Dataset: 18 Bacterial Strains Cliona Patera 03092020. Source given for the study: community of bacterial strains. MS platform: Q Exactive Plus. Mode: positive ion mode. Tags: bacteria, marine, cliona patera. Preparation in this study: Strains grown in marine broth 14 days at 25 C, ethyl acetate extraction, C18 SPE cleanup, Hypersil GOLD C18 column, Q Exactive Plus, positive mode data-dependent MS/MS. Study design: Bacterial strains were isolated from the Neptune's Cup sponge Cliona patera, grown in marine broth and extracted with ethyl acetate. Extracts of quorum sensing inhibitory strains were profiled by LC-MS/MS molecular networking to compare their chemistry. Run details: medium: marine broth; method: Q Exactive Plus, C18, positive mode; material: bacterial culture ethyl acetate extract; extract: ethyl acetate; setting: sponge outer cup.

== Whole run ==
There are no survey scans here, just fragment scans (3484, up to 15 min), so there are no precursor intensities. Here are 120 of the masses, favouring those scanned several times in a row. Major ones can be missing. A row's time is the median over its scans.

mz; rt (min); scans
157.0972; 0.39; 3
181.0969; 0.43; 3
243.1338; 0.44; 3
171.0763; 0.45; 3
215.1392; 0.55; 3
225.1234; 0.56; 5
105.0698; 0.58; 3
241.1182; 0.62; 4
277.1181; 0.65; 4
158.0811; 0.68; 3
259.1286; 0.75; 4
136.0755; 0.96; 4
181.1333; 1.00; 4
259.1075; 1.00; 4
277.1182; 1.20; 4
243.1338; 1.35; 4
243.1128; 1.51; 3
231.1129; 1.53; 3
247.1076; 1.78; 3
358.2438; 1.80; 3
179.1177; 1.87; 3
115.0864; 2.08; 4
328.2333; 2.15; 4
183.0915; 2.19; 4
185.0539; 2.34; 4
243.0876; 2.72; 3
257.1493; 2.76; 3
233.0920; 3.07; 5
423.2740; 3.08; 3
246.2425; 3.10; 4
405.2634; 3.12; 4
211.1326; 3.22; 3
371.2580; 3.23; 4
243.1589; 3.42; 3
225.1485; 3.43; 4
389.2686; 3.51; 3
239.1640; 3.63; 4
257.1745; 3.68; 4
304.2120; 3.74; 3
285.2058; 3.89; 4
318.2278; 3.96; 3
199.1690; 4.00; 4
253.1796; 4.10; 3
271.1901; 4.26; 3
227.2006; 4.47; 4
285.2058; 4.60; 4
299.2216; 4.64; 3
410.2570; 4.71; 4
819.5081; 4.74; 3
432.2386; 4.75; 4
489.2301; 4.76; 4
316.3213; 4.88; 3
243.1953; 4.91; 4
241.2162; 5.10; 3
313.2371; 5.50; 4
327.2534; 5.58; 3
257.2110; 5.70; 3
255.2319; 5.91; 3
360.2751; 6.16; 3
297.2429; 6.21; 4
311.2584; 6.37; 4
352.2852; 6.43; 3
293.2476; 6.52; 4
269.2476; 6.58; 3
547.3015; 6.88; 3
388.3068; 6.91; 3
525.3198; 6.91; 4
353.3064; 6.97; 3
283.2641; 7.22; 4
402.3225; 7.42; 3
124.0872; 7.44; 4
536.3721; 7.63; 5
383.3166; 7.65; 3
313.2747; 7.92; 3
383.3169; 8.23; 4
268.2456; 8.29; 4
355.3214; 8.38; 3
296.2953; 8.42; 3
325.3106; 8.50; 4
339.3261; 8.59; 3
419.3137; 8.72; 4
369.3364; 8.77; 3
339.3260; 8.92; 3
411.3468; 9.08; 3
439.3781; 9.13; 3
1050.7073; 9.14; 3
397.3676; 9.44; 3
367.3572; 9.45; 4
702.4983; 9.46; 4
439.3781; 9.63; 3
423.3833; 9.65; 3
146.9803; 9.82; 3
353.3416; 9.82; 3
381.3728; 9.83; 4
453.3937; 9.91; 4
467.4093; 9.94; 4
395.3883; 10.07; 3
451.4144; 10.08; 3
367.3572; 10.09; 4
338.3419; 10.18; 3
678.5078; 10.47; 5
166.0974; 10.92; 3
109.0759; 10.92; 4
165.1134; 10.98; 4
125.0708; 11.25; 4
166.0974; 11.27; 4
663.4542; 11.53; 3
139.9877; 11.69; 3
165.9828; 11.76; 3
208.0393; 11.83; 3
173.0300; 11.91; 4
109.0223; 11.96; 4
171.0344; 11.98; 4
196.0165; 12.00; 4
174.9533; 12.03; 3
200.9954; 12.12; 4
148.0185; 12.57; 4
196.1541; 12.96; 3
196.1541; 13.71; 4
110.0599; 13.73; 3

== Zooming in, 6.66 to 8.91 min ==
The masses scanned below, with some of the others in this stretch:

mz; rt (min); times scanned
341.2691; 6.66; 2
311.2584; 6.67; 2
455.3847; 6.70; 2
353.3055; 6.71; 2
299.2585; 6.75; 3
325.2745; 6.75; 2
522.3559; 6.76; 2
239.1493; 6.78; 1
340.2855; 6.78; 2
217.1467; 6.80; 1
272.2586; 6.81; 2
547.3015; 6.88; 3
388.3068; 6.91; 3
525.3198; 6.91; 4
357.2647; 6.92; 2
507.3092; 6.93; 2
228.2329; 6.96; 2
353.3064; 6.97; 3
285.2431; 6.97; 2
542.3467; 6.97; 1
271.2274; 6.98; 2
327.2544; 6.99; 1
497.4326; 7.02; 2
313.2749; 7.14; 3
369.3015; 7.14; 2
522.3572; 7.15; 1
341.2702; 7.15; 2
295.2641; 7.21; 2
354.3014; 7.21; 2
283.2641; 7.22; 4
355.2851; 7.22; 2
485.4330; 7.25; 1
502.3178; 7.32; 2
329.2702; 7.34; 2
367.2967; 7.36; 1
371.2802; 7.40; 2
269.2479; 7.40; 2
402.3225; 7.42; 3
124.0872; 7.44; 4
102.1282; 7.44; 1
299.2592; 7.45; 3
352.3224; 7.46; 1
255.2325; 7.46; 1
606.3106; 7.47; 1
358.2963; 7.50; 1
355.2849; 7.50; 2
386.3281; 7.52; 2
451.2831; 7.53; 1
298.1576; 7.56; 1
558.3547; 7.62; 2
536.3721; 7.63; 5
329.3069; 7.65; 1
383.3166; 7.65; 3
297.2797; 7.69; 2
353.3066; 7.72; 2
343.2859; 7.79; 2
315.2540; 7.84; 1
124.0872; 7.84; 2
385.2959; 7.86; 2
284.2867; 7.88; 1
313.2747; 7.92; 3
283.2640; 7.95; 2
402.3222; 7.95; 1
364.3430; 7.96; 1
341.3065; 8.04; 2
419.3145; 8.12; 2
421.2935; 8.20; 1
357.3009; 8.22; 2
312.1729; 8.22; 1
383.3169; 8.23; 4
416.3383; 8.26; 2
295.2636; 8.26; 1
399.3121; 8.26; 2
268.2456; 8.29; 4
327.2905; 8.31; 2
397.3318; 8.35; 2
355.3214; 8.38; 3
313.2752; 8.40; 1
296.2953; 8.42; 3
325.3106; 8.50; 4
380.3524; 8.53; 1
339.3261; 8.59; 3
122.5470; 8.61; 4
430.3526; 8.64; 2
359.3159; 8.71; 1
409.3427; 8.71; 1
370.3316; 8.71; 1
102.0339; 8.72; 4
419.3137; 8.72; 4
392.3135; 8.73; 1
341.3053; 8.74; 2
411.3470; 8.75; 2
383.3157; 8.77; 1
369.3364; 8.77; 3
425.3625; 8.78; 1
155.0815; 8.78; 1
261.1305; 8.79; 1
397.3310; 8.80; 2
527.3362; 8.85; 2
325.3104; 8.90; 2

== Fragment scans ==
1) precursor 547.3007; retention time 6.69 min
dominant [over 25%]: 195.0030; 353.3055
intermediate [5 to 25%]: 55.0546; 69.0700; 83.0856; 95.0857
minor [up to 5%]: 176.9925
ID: A weak lead: LPG 19:1, C25H49O9P, [M+Na]+. Confidence 0.56.
Fragment ions: 353.3055: C22H41O3+ | 195.0030: C3H9NaO6P+ | 176.9925: C3H7NaO5P+ | 95.0857: C7H11+ | 83.0856: C6H11+ | 69.0700: C5H9+ | 55.0546: C4H7+

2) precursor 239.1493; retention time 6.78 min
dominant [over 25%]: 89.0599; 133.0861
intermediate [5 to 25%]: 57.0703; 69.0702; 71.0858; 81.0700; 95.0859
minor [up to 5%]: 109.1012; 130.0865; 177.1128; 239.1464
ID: Likely pentaethylene glycol, OCCOCCOCCOCCOCCO (C10H22O6, [M+H]+). Confidence 0.86. Likely class: Organooxygen compounds.
Fragment ions: 239.1464: C10H23O6+ precursor | 177.1128: C8H17O4+ (*CCOCCOCCOCCO) | 133.0861: C6H13O3+ (*CCOCCOCCO) | 109.1012: C8H13+ | 95.0859: C7H11+ | 89.0599: C4H9O2+ (*CCOCCO) | 81.0700: C6H9+ | 71.0858: C5H11+ | 69.0702: C5H9+ | 57.0703: C4H9+
Chance of each structure for C10H22O6 [M+H]+: 0.86 pentaethylene glycol, OCCOCCOCCOCCOCCO | 0.14 none of these

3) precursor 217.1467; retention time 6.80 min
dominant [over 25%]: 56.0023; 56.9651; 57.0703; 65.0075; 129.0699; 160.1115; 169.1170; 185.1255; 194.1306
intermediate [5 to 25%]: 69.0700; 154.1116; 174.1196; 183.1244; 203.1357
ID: Low-mass fragments fit 160.1115 C11H14N+, 69.0700 C5H9+, 57.0703 C4H9+.

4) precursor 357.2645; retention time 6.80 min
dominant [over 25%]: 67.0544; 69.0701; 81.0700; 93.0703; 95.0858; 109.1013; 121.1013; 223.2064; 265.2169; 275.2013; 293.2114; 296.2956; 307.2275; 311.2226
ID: Ion C20H37O5+, likely [M+H]+ of C20H36O5; structure open. Confidence 0.88.
Fragment ions: 311.2226: C18H31O4+ | 307.2275: C19H31O3+ | 293.2114: C18H29O3+ | 275.2013: C18H27O2+ | 265.2169: C17H29O2+ | 223.2064: C15H27O+ | 109.1013: C8H13+ | 95.0858: C7H11+ | 93.0703: C7H9+ | 81.0700: C6H9+ | 69.0701: C5H9+ | 67.0544: C5H7+

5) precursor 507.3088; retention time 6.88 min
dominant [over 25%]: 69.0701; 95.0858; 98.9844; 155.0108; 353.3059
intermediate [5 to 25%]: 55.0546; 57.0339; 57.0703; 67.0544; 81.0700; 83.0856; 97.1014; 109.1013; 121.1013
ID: Ion formula probably C30H44NaO5+. This ion alone may not settle the call. Confidence 0.79.
Fragment ions: 353.3059: C22H41O3+ | 109.1013: C8H13+ | 97.1014: C7H13+ | 95.0858: C7H11+ | 83.0856: C6H11+ | 81.0700: C6H9+ | 69.0701: C5H9+ | 67.0544: C5H7+ | 57.0703: C4H9+ | 57.0339: C3H5O+ | 55.0546: C4H7+

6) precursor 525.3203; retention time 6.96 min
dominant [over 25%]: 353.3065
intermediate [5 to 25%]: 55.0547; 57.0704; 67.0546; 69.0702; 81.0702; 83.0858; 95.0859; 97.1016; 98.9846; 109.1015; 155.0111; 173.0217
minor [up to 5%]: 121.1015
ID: This mass peaks at the same time as that of scan 1, and together they fit one molecule, C25H49O9P, as [M+Na]+ there and [M+H]+ here. A weak lead: LPG 19:1, C25H49O9P, [M+H]+. Confidence 0.60.
Fragment ions: 353.3065: C22H41O3+ | 173.0217: C3H10O6P+ | 155.0111: C3H8O5P+ | 109.1015: C8H13+ | 98.9846: H4O4P+ | 97.1016: C7H13+ | 95.0859: C7H11+ | 83.0858: C6H11+ | 81.0702: C6H9+ | 69.0702: C5H9+ | 67.0546: C5H7+ | 57.0704: C4H9+ | 55.0547: C4H7+

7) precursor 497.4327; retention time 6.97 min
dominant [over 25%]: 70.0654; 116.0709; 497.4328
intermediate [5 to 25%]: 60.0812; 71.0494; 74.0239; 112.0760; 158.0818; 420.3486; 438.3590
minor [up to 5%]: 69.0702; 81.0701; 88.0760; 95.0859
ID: Ion formula probably C29H57N2O4+. Confidence 0.76. Likely class: Carboxylic acids and derivatives.
Fragment ions: 497.4328: C29H57N2O4+ precursor | 438.3590: C26H48NO4+ | 420.3486: C26H46NO3+ | 158.0818: C7H12NO3+ | 116.0709: C5H10NO2+ | 112.0760: C6H10NO+ | 95.0859: C7H11+ | 88.0760: C4H10NO+ | 81.0701: C6H9+ | 74.0239: C2H4NO2+ | 71.0494: C4H7O+ | 70.0654: C4H8N+ | 69.0702: C5H9+ | 60.0812: C3H10N+

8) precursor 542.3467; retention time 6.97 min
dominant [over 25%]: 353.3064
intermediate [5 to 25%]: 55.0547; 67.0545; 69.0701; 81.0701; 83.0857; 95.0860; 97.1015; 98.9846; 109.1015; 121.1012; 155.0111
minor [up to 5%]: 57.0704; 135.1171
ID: A weak lead: LPG 19:1, C25H49O9P, [M+NH4]+. This ion alone may not settle the call. Confidence 0.51.
Fragment ions: 353.3064: C22H41O3+ | 155.0111: C3H8O5P+ | 135.1171: C10H15+ | 109.1015: C8H13+ | 98.9846: H4O4P+ | 97.1015: C7H13+ | 95.0860: C7H11+ | 83.0857: C6H11+ | 81.0701: C6H9+ | 69.0701: C5H9+ | 67.0545: C5H7+ | 57.0704: C4H9+ | 55.0547: C4H7+

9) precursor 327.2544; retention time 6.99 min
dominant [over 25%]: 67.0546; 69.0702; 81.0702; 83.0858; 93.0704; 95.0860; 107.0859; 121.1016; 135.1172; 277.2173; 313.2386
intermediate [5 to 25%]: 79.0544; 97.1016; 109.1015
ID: Ion C19H35O4+, likely [M+H]+ of C19H34O4; structure open. Confidence 0.74.
Fragment ions: 313.2386: C18H33O4+ | 277.2173: C18H29O2+ | 135.1172: C10H15+ | 109.1015: C8H13+ | 107.0859: C8H11+ | 97.1016: C7H13+ | 95.0860: C7H11+ | 93.0704: C7H9+ | 83.0858: C6H11+ | 81.0702: C6H9+ | 79.0544: C6H7+ | 69.0702: C5H9+ | 67.0546: C5H7+

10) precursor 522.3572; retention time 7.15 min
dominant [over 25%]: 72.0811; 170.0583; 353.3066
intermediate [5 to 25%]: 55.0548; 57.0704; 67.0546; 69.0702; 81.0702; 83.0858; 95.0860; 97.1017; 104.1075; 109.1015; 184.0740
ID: Ion formula probably C26H53NO7P+. Confidence 0.77.
Fragment ions: 353.3066: C22H41O3+ | 184.0740: C5H15NO4P+ | 170.0583: C4H13NO4P+ | 109.1015: C8H13+ | 104.1075: C5H14NO+ | 97.1017: C7H13+ | 95.0860: C7H11+ | 83.0858: C6H11+ | 81.0702: C6H9+ | 72.0811: C4H10N+ | 69.0702: C5H9+ | 67.0546: C5H7+ | 57.0704: C4H9+ | 55.0548: C4H7+

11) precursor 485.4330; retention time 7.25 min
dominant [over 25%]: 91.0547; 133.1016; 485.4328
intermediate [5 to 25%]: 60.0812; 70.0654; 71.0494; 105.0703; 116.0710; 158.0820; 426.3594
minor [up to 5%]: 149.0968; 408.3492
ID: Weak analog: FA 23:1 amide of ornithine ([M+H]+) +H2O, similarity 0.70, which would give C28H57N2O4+. Tentative formulas, best first: C28H57N2O4+, score 0.34. Low-mass fragments fit 158.0820 C7H12NO3+, 133.1016 C10H13+, 116.0710 C5H10NO2+, 105.0703 C8H9+, 91.0547 C7H7+, 71.0494 C4H7O+, 70.0654 C4H8N+, 60.0812 C3H10N+. Possible markers: 91.0547 (benzyl or tropylium), 70.0654 (proline immonium).

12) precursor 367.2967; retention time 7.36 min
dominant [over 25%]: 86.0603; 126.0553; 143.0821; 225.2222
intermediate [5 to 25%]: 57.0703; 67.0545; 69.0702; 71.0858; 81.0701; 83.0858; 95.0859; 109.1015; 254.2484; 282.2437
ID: Ion formula probably C19H44O4P+. Possibly formed in the source. Much of the strong signal is not assigned to this ion.

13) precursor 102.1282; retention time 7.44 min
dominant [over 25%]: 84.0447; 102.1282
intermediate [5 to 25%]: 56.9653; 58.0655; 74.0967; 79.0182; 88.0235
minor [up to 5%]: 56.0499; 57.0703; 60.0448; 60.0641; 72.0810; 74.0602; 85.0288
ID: Composition C6H16N+; not identified further.

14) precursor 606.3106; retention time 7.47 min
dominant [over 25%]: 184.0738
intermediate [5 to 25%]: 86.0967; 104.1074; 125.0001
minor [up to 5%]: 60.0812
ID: Tentative formulas, best first: C32H50NO6P2+, score 0.35. Low-mass fragments fit 104.1074 C5H14NO+, 86.0967 C5H12N+.

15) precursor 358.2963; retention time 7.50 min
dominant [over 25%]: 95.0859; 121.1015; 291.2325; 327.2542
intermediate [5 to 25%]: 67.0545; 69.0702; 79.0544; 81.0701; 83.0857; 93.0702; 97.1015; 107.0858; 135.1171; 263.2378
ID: A weak lead: FA 19:2;O2 methyl ester, C20H36O4, [M+NH4]+. Confidence 0.52.
Fragment ions: 327.2542: C19H35O4+ | 291.2325: C19H31O2+ | 263.2378: C18H31O+ | 135.1171: C10H15+ | 107.0858: C8H11+ | 97.1015: C7H13+ | 95.0859: C7H11+ | 93.0702: C7H9+ | 83.0857: C6H11+ | 81.0701: C6H9+ | 79.0544: C6H7+ | 69.0702: C5H9+ | 67.0545: C5H7+

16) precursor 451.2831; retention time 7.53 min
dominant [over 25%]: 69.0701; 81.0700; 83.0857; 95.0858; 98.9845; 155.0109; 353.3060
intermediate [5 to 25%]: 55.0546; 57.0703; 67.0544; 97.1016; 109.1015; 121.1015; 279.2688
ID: A weak lead: LPA 19:1, C22H43O7P, [M+H]+. Confidence 0.58.
Fragment ions: 353.3060: C22H41O3+ | 279.2688: C19H35O+ | 155.0109: C3H8O5P+ | 109.1015: C8H13+ | 98.9845: H4O4P+ | 97.1016: C7H13+ | 95.0858: C7H11+ | 83.0857: C6H11+ | 81.0700: C6H9+ | 69.0701: C5H9+ | 67.0544: C5H7+ | 57.0703: C4H9+ | 55.0546: C4H7+

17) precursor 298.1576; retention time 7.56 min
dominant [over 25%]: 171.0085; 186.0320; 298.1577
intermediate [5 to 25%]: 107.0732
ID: Tentative formulas, best first: C16H25ClNO2+, score 0.09.

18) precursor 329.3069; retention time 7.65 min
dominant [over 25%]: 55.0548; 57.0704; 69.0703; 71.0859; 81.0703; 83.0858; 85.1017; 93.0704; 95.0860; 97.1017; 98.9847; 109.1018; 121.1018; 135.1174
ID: Low-mass fragments fit 109.1018 C8H13+, 97.1017 C7H13+, 95.0860 C7H11+, 93.0704 C7H9+, 85.1017 C6H13+, 83.0858 C6H11+, 81.0703 C6H9+, 71.0859 C5H11+, 69.0703 C5H9+, 57.0704 C4H9+, 55.0548 C4H7+.

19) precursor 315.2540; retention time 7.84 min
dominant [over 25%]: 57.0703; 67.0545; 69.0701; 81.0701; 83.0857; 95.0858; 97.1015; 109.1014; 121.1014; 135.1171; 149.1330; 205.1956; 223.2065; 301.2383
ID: Ion C18H35O4+, likely [M+H]+ of C18H34O4; structure open. Confidence 0.95. Likely class: Glycerolipids.
Fragment ions: 301.2383: C17H33O4+ | 223.2065: C15H27O+ | 205.1956: C15H25+ | 149.1330: C11H17+ | 135.1171: C10H15+ | 109.1014: C8H13+ | 97.1015: C7H13+ | 95.0858: C7H11+ | 83.0857: C6H11+ | 81.0701: C6H9+ | 69.0701: C5H9+ | 67.0545: C5H7+ | 57.0703: C4H9+

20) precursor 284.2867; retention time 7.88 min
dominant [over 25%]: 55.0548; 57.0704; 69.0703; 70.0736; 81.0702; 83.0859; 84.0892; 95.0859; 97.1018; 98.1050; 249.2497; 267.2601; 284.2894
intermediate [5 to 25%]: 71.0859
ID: Neutral losses: NH3 to 267.2601, H2O + NH3 to 249.2497. Low-mass fragments fit 83.0859 C6H11+, 81.0702 C6H9+, 71.0859 C5H11+, 69.0703 C5H9+, 57.0704 C4H9+, 55.0548 C4H7+.

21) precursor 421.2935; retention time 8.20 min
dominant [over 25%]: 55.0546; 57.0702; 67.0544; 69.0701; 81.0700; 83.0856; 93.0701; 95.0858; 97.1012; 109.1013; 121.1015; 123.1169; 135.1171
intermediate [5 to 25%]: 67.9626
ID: Tentative formulas, best first: C25H41O5+, score 0.44. Low-mass fragments fit 135.1171 C10H15+, 123.1169 C9H15+, 109.1013 C8H13+, 97.1012 C7H13+, 95.0858 C7H11+, 93.0701 C7H9+, 83.0856 C6H11+, 81.0700 C6H9+, 69.0701 C5H9+, 67.0544 C5H7+, 57.0702 C4H9+, 55.0546 C4H7+.

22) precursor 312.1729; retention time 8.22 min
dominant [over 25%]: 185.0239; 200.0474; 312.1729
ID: Ion formula probably C17H27ClNO2+. Confidence 0.52.
Fragment ions: 312.1729: C17H27ClNO2+ precursor | 200.0474: C9H11ClNO2+ | 185.0239: C8H8ClNO2+•
Chance of each structure for C17H26ClNO2 [M+H]+: 0.19 2-ethylhexyl 2-chloro-6-propan-2-ylpyridine-4-carboxylate, CCCCC(CC)COC(=O)c1cc(Cl)nc(C(C)C)c1 | 0.14 octyl 2-chloro-6-propan-2-ylpyridine-4-carboxylate, CCCCCCCCOC(=O)c1cc(Cl)nc(C(C)C)c1 | 0.09 2-ethylhexyl 3-chloro-4-(dimethylamino)benzoate, CCCCC(CC)COC(=O)c1ccc(N(C)C)c(Cl)c1 | 0.05 octan-2-yl 2-chloro-6-propan-2-ylpyridine-4-carboxylate, CCCCCCC(C)OC(=O)c1cc(Cl)nc(C(C)C)c1 | 0.53 none of these

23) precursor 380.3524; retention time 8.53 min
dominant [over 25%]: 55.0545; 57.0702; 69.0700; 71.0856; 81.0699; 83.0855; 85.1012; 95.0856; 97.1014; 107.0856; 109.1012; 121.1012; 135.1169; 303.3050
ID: Ion formula probably C24H46NO2+. This ion alone may not settle the call. Confidence 0.89.
Fragment ions: 303.3050: C22H39+ | 135.1169: C10H15+ | 109.1012: C8H13+ | 107.0856: C8H11+ | 97.1014: C7H13+ | 95.0856: C7H11+ | 85.1012: C6H13+ | 83.0855: C6H11+ | 81.0699: C6H9+ | 71.0856: C5H11+ | 69.0700: C5H9+ | 57.0702: C4H9+ | 55.0545: C4H7+

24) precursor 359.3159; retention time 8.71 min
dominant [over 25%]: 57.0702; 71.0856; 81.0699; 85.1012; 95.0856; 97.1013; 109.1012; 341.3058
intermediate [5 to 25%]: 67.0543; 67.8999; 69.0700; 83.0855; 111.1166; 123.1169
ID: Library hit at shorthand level: MG 18:0 | C21H42O4 | [M+H]+. Branching and the place of the chain on the backbone are not determined.
Fragment ions: 341.3058: C21H41O3+ | 123.1169: C9H15+ | 111.1166: C8H15+ | 109.1012: C8H13+ | 97.1013: C7H13+ | 95.0856: C7H11+ | 85.1012: C6H13+ | 83.0855: C6H11+ | 81.0699: C6H9+ | 71.0856: C5H11+ | 69.0700: C5H9+ | 67.0543: C5H7+ | 57.0702: C4H9+

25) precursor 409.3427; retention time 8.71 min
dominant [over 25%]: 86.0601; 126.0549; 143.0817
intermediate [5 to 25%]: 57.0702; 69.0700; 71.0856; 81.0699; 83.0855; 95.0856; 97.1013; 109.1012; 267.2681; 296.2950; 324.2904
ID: Ion C24H45N2O3+, likely [M+H]+ of C24H44N2O3; structure open. Confidence 0.75.
Fragment ions: 324.2904: C20H38NO2+ | 296.2950: C19H38NO+ | 267.2681: C18H35O+ | 143.0817: C6H11N2O2+ | 126.0549: C6H8NO2+ | 109.1012: C8H13+ | 97.1013: C7H13+ | 95.0856: C7H11+ | 86.0601: C4H8NO+ | 83.0855: C6H11+ | 81.0699: C6H9+ | 71.0856: C5H11+ | 69.0700: C5H9+ | 57.0702: C4H9+

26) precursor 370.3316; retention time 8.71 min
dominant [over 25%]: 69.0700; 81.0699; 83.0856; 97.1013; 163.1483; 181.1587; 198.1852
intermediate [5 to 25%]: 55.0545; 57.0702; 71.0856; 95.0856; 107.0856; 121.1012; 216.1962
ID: Ion C22H44NO3+, likely [M+H]+ of C22H43NO3; structure open. Confidence 0.96. Likely class: Fatty Acyls.
Fragment ions: 216.1962: C12H26NO2+ | 198.1852: C12H24NO+ | 181.1587: C12H21O+ | 163.1483: C12H19+ | 107.0856: C8H11+ | 97.1013: C7H13+ | 95.0856: C7H11+ | 83.0856: C6H11+ | 81.0699: C6H9+ | 71.0856: C5H11+ | 69.0700: C5H9+ | 57.0702: C4H9+ | 55.0545: C4H7+
Chance of each structure for C22H43NO3 [M+H]+: 0.12 CCCCCCCCCC(=O)OC(CCCCCCCCC)CC(N)=O (in silico) | 0.88 none of these

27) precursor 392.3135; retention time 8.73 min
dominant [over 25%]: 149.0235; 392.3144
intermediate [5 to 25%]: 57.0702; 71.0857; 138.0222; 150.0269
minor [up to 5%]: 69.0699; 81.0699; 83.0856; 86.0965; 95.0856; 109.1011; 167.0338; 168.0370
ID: Elutes with scan 26, and the two masses fit one molecule, C22H43NO3, as [M+H]+ there and [M+Na]+ here. The ion is then C22H43NNaO3+.

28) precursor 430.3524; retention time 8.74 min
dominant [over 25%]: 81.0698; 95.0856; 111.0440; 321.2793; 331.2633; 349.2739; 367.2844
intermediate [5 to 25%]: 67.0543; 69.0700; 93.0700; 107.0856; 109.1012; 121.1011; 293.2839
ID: Composition C24H48NO5+; not identified further. Confidence 1.00.
Fragment ions: 367.2844: C22H39O4+ | 349.2739: C22H37O3+ | 331.2633: C22H35O2+ | 321.2793: C21H37O2+ | 293.2839: C20H37O+ | 111.0440: C6H7O2+ | 109.1012: C8H13+ | 107.0856: C8H11+ | 95.0856: C7H11+ | 93.0700: C7H9+ | 81.0698: C6H9+ | 69.0700: C5H9+ | 67.0543: C5H7+

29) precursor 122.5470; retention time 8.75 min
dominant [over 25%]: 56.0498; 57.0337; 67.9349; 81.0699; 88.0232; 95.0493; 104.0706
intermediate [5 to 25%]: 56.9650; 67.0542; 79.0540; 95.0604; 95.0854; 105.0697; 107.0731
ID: Unknown.

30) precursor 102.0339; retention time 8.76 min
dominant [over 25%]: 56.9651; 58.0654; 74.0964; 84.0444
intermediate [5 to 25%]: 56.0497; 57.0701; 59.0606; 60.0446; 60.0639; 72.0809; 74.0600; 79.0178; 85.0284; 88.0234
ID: No confident match or formula.

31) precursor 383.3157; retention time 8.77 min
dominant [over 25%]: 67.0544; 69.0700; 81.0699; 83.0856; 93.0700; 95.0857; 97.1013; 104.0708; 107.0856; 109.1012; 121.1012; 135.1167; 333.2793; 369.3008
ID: Ion C23H43O4+, likely [M+H]+ of C23H42O4; structure open. Confidence 0.80.
Fragment ions: 369.3008: C22H41O4+ | 333.2793: C22H37O2+ | 135.1167: C10H15+ | 109.1012: C8H13+ | 107.0856: C8H11+ | 97.1013: C7H13+ | 95.0857: C7H11+ | 93.0700: C7H9+ | 83.0856: C6H11+ | 81.0699: C6H9+ | 69.0700: C5H9+ | 67.0544: C5H7+

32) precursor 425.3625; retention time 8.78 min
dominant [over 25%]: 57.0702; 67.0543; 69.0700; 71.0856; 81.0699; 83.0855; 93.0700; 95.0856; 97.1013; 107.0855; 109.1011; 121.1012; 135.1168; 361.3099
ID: Ion C26H49O4+, likely [M+H]+ of C26H48O4; structure open. Confidence 0.86.
Fragment ions: 361.3099: C24H41O2+ | 135.1168: C10H15+ | 109.1011: C8H13+ | 107.0855: C8H11+ | 97.1013: C7H13+ | 95.0856: C7H11+ | 93.0700: C7H9+ | 83.0855: C6H11+ | 81.0699: C6H9+ | 71.0856: C5H11+ | 69.0700: C5H9+ | 67.0543: C5H7+ | 57.0702: C4H9+

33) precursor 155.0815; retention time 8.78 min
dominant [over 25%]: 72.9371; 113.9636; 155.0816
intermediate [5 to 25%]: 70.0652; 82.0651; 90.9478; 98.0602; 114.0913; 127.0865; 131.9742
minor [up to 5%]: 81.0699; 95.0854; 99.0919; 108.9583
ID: Composition C7H11N2O2+; not identified further.

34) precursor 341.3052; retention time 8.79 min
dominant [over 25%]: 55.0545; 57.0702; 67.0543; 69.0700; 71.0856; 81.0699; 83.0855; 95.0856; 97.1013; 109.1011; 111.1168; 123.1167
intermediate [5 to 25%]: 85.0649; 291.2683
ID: Appears at about the same time as scan 24, and the two masses fit one molecule, C21H42O4, as [M+H]+ there and [M+H-H2O]+ here. The ion is then C21H41O3+.
Fragment ions: 291.2683: C20H35O+ | 123.1167: C9H15+ | 111.1168: C8H15+ | 109.1011: C8H13+ | 97.1013: C7H13+ | 95.0856: C7H11+ | 85.0649: C5H9O+ | 83.0855: C6H11+ | 81.0699: C6H9+ | 71.0856: C5H11+ | 69.0700: C5H9+ | 67.0543: C5H7+ | 57.0702: C4H9+ | 55.0545: C4H7+

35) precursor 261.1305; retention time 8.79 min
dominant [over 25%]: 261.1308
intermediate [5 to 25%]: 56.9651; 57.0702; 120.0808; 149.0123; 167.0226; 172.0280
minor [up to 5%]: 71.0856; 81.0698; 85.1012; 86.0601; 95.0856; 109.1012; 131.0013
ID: Low-mass fragments fit 120.0808 C8H10N+, 109.1012 C8H13+, 95.0856 C7H11+, 86.0601 C4H8NO+, 85.1012 C6H13+, 81.0698 C6H9+, 71.0856 C5H11+, 57.0702 C4H9+. Possible markers: 120.0808 (phenylalanine immonium).

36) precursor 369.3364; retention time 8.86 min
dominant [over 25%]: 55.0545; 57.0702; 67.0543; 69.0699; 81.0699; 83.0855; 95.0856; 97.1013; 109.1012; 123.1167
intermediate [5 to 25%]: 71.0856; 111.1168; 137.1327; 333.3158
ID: Level 3: related to FA 22:1, with +CH2O (+30.0106 Da). Ion C23H45O3+, neutral C23H44O3.
Fragment ions: 333.3158: C23H41O+ | 137.1327: C10H17+ | 123.1167: C9H15+ | 111.1168: C8H15+ | 109.1012: C8H13+ | 97.1013: C7H13+ | 95.0856: C7H11+ | 83.0855: C6H11+ | 81.0699: C6H9+ | 71.0856: C5H11+ | 69.0699: C5H9+ | 67.0543: C5H7+ | 57.0702: C4H9+ | 55.0545: C4H7+

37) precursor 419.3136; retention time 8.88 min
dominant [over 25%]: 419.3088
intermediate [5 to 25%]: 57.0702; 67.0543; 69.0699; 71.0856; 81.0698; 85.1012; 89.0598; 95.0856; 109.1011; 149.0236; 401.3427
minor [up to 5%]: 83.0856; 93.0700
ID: Low-mass fragments fit 109.1011 C8H13+, 95.0856 C7H11+, 93.0700 C7H9+, 89.0598 C4H9O2+, 85.1012 C6H13+, 83.0856 C6H11+, 81.0698 C6H9+, 71.0856 C5H11+, 69.0699 C5H9+, 67.0543 C5H7+, 57.0702 C4H9+. Possible markers: 89.0598 (polyethylene glycol unit).

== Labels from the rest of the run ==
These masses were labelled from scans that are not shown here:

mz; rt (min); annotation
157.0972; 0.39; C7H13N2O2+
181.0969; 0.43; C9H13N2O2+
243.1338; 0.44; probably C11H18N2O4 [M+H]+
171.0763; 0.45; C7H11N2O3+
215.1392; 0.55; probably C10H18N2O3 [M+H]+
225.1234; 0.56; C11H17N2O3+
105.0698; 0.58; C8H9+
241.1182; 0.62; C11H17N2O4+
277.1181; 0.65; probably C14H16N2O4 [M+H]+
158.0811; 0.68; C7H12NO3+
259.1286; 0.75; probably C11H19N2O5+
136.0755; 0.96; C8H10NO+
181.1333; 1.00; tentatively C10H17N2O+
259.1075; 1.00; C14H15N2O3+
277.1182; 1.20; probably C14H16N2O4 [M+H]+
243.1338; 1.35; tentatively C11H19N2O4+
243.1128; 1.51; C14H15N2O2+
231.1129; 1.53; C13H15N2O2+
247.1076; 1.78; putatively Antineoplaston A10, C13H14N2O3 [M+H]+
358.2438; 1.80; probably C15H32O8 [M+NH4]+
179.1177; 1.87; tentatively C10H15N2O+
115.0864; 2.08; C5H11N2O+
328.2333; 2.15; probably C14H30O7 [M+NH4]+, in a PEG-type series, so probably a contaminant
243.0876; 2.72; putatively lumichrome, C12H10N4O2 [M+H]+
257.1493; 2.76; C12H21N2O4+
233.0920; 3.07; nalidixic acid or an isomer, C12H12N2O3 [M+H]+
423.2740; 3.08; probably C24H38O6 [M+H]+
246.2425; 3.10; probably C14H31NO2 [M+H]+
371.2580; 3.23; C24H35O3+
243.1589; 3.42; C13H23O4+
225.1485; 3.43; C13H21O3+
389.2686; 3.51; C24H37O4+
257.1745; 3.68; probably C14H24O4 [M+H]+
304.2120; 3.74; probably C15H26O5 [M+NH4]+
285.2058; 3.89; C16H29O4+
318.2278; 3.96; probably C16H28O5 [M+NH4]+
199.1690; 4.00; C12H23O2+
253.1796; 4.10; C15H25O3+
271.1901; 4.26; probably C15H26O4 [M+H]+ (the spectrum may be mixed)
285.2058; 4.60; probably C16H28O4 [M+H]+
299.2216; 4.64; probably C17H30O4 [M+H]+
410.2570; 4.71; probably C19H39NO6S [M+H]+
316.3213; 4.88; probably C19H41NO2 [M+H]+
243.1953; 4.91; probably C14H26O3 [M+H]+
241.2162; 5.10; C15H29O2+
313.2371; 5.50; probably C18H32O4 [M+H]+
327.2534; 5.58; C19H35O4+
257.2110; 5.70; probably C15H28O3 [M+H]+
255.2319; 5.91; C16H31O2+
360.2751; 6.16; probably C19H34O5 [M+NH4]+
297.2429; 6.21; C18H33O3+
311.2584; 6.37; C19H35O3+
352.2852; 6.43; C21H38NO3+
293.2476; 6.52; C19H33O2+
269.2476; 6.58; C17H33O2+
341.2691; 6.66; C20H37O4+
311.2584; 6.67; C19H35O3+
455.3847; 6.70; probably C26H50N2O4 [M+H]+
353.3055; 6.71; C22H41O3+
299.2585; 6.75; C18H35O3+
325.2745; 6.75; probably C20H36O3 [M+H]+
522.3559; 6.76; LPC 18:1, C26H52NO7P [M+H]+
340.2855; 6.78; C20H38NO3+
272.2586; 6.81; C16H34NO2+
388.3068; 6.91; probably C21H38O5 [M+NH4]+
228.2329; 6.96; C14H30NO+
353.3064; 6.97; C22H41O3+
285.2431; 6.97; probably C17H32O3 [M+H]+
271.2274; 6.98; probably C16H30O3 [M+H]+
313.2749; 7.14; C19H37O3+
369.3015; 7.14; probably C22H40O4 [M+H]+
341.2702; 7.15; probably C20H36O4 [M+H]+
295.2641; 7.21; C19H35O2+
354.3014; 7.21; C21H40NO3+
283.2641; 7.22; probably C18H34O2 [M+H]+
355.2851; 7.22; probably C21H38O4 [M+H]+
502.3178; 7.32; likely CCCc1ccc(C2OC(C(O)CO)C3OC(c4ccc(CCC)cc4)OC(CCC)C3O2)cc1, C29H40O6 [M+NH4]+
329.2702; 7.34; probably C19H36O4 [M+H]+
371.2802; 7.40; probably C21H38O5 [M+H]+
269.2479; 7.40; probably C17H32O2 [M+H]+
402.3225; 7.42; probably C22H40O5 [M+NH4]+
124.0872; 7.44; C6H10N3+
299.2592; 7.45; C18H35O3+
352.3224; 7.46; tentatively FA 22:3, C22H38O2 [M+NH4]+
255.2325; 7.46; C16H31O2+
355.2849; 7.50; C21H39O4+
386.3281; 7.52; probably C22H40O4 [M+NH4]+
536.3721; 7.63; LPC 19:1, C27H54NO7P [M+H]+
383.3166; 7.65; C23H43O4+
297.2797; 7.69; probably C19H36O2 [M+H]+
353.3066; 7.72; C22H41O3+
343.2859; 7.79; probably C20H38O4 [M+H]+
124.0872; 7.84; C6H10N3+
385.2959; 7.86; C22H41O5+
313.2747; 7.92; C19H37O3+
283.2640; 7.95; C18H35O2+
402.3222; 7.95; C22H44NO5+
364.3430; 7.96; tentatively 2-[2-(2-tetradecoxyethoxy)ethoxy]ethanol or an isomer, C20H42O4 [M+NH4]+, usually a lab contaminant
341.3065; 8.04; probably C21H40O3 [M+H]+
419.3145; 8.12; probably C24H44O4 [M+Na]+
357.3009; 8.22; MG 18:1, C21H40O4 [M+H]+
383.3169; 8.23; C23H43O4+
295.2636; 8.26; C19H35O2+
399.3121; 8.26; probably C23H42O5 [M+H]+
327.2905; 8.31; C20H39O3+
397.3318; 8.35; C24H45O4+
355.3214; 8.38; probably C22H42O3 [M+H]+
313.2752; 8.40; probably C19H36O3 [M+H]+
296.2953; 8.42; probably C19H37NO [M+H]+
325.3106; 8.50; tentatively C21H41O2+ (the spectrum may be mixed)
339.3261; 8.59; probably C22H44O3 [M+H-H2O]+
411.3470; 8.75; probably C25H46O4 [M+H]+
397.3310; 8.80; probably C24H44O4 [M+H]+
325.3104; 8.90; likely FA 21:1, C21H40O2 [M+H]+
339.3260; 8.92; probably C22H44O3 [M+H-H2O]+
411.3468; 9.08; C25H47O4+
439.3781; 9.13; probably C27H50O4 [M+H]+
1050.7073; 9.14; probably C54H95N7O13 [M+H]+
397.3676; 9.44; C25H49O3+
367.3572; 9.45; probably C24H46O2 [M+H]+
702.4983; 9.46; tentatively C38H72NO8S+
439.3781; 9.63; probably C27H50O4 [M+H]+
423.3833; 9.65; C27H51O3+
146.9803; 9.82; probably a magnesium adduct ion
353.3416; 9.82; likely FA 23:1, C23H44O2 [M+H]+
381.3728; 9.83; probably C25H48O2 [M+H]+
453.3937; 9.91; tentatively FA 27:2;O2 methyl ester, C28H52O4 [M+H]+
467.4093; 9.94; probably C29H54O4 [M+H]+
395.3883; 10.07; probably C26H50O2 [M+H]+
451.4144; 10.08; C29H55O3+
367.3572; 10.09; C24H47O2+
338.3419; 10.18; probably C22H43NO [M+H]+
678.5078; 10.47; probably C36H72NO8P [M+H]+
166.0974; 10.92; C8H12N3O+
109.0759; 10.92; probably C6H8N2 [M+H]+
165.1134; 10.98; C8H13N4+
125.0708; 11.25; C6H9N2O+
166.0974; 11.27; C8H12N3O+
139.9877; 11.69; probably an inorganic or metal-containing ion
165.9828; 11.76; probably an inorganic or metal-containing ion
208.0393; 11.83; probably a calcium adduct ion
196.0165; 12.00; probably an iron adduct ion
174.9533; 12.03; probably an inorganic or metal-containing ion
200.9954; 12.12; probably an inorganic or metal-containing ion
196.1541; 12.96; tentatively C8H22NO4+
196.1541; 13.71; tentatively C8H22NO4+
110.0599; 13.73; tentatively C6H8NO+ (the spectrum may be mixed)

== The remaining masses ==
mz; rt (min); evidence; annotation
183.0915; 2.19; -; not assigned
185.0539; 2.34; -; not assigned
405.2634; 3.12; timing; probably [M+H-H2O]+ of the molecule that gives 423.2740 (C24H38O6)
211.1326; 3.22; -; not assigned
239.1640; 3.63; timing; probably [M+H-H2O]+ of the molecule that gives 257.1745 (C14H24O4)
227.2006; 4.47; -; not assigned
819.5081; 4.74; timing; probably [2M+H]+ of the molecule that gives 410.2570 (C19H39NO6S)
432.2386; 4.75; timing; probably [M+Na]+ of the molecule that gives 410.2570 (C19H39NO6S)
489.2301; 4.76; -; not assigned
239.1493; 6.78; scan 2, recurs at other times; likely pentaethylene glycol, C10H22O6 [M+H]+, usually a lab contaminant (perhaps background, or a peak's tail)
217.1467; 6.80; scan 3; not assigned
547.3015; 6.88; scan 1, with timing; probably [M+Na]+ of the molecule that gives 525.3198 (tentatively LPG 19:1)
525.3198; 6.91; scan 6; tentatively LPG 19:1, C25H49O9P [M+H]+
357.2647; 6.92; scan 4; probably C20H36O5 [M+H]+
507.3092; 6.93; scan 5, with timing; tentatively C30H44NaO5+, though it may just be [M+H-H2O]+ of the molecule that gives 525.3198 (tentatively LPG 19:1)
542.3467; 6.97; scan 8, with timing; probably [M+NH4]+ of the molecule that gives 525.3198 (tentatively LPG 19:1)
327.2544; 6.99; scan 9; probably C19H34O4 [M+H]+
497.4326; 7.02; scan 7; tentatively C29H57N2O4+
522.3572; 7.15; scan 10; tentatively C26H53NO7P+
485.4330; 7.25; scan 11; not assigned
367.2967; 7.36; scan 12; tentatively C19H44O4P+ (the spectrum may be mixed)
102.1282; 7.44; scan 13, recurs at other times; probably C6H16N+ (perhaps background, or a peak's tail)
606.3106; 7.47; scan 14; not assigned
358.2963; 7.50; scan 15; tentatively FA 19:2;O2 methyl ester, C20H36O4 [M+NH4]+
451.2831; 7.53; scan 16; tentatively LPA 19:1, C22H43O7P [M+H]+
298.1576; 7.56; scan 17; not assigned
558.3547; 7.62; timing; probably [M+Na]+ of the molecule that gives 536.3721 (LPC 19:1)
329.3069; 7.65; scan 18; not assigned
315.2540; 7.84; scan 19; probably C18H34O4 [M+H]+
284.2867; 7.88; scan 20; not assigned
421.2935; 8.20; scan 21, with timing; probably [M+Na]+ of the molecule that gives 399.3121 (C23H42O5)
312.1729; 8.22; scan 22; tentatively C17H27ClNO2+
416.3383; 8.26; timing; probably [M+NH4]+ of the molecule that gives 399.3121 (C23H42O5)
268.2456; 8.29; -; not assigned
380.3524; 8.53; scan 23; tentatively C24H46NO2+
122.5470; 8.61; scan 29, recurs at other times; not assigned (perhaps background, or a peak's tail)
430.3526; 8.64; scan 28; C24H48NO5+
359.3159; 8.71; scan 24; putatively MG 18:0, C21H42O4 [M+H]+
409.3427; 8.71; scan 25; probably C24H44N2O3 [M+H]+
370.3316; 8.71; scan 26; probably C22H43NO3 [M+H]+
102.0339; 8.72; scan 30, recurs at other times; not assigned (perhaps background, or a peak's tail)
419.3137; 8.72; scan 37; not assigned
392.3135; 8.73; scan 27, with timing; probably [M+Na]+ of the molecule that gives 370.3316 (C22H43NO3)
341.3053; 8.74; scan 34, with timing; probably [M+H-H2O]+ of the molecule that gives 359.3159 (putatively MG 18:0)
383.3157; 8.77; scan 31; probably C23H42O4 [M+H]+
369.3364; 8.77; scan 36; C23H45O3+
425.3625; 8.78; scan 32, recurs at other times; probably C26H48O4 [M+H]+ (perhaps background, or a peak's tail)
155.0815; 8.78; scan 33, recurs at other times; probably C7H11N2O2+ (perhaps background, or a peak's tail)
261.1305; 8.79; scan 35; not assigned
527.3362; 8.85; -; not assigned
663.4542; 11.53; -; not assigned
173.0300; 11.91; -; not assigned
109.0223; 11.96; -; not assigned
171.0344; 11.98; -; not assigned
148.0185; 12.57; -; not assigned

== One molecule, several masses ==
- At 3.08 min, 2 masses probably come from one molecule, C24H38O6: 423.2740 [M+H]+ and 405.2634 [M+H-H2O]+.
- At 3.68 min, 2 masses probably come from one molecule, C14H24O4: 257.1745 [M+H]+ and 239.1640 [M+H-H2O]+.
- At 4.71 min, 3 masses probably come from one molecule, C19H39NO6S: 410.2570 [M+H]+, 432.2386 [M+Na]+ and 819.5081 [2M+H]+.
- At 6.91 min, 3 masses probably come from one molecule, tentatively LPG 19:1 (C25H49O9P): 525.3198 [M+H]+, 547.3015 [M+Na]+ and 542.3467 [M+NH4]+.
- At 7.63 min, 2 masses probably come from one molecule, LPC 19:1 (C27H54NO7P): 536.3721 [M+H]+ and 558.3547 [M+Na]+.
- At 8.26 min, 3 masses probably come from one molecule, C23H42O5: 399.3121 [M+H]+, 421.2935 [M+Na]+ and 416.3383 [M+NH4]+.
- At 8.71 min, 2 masses probably come from one molecule, putatively MG 18:0 (C21H42O4): 359.3159 [M+H]+ and 341.3053 [M+H-H2O]+.
- At 8.71 min, 2 masses probably come from one molecule, C22H43NO3: 370.3316 [M+H]+ and 392.3135 [M+Na]+.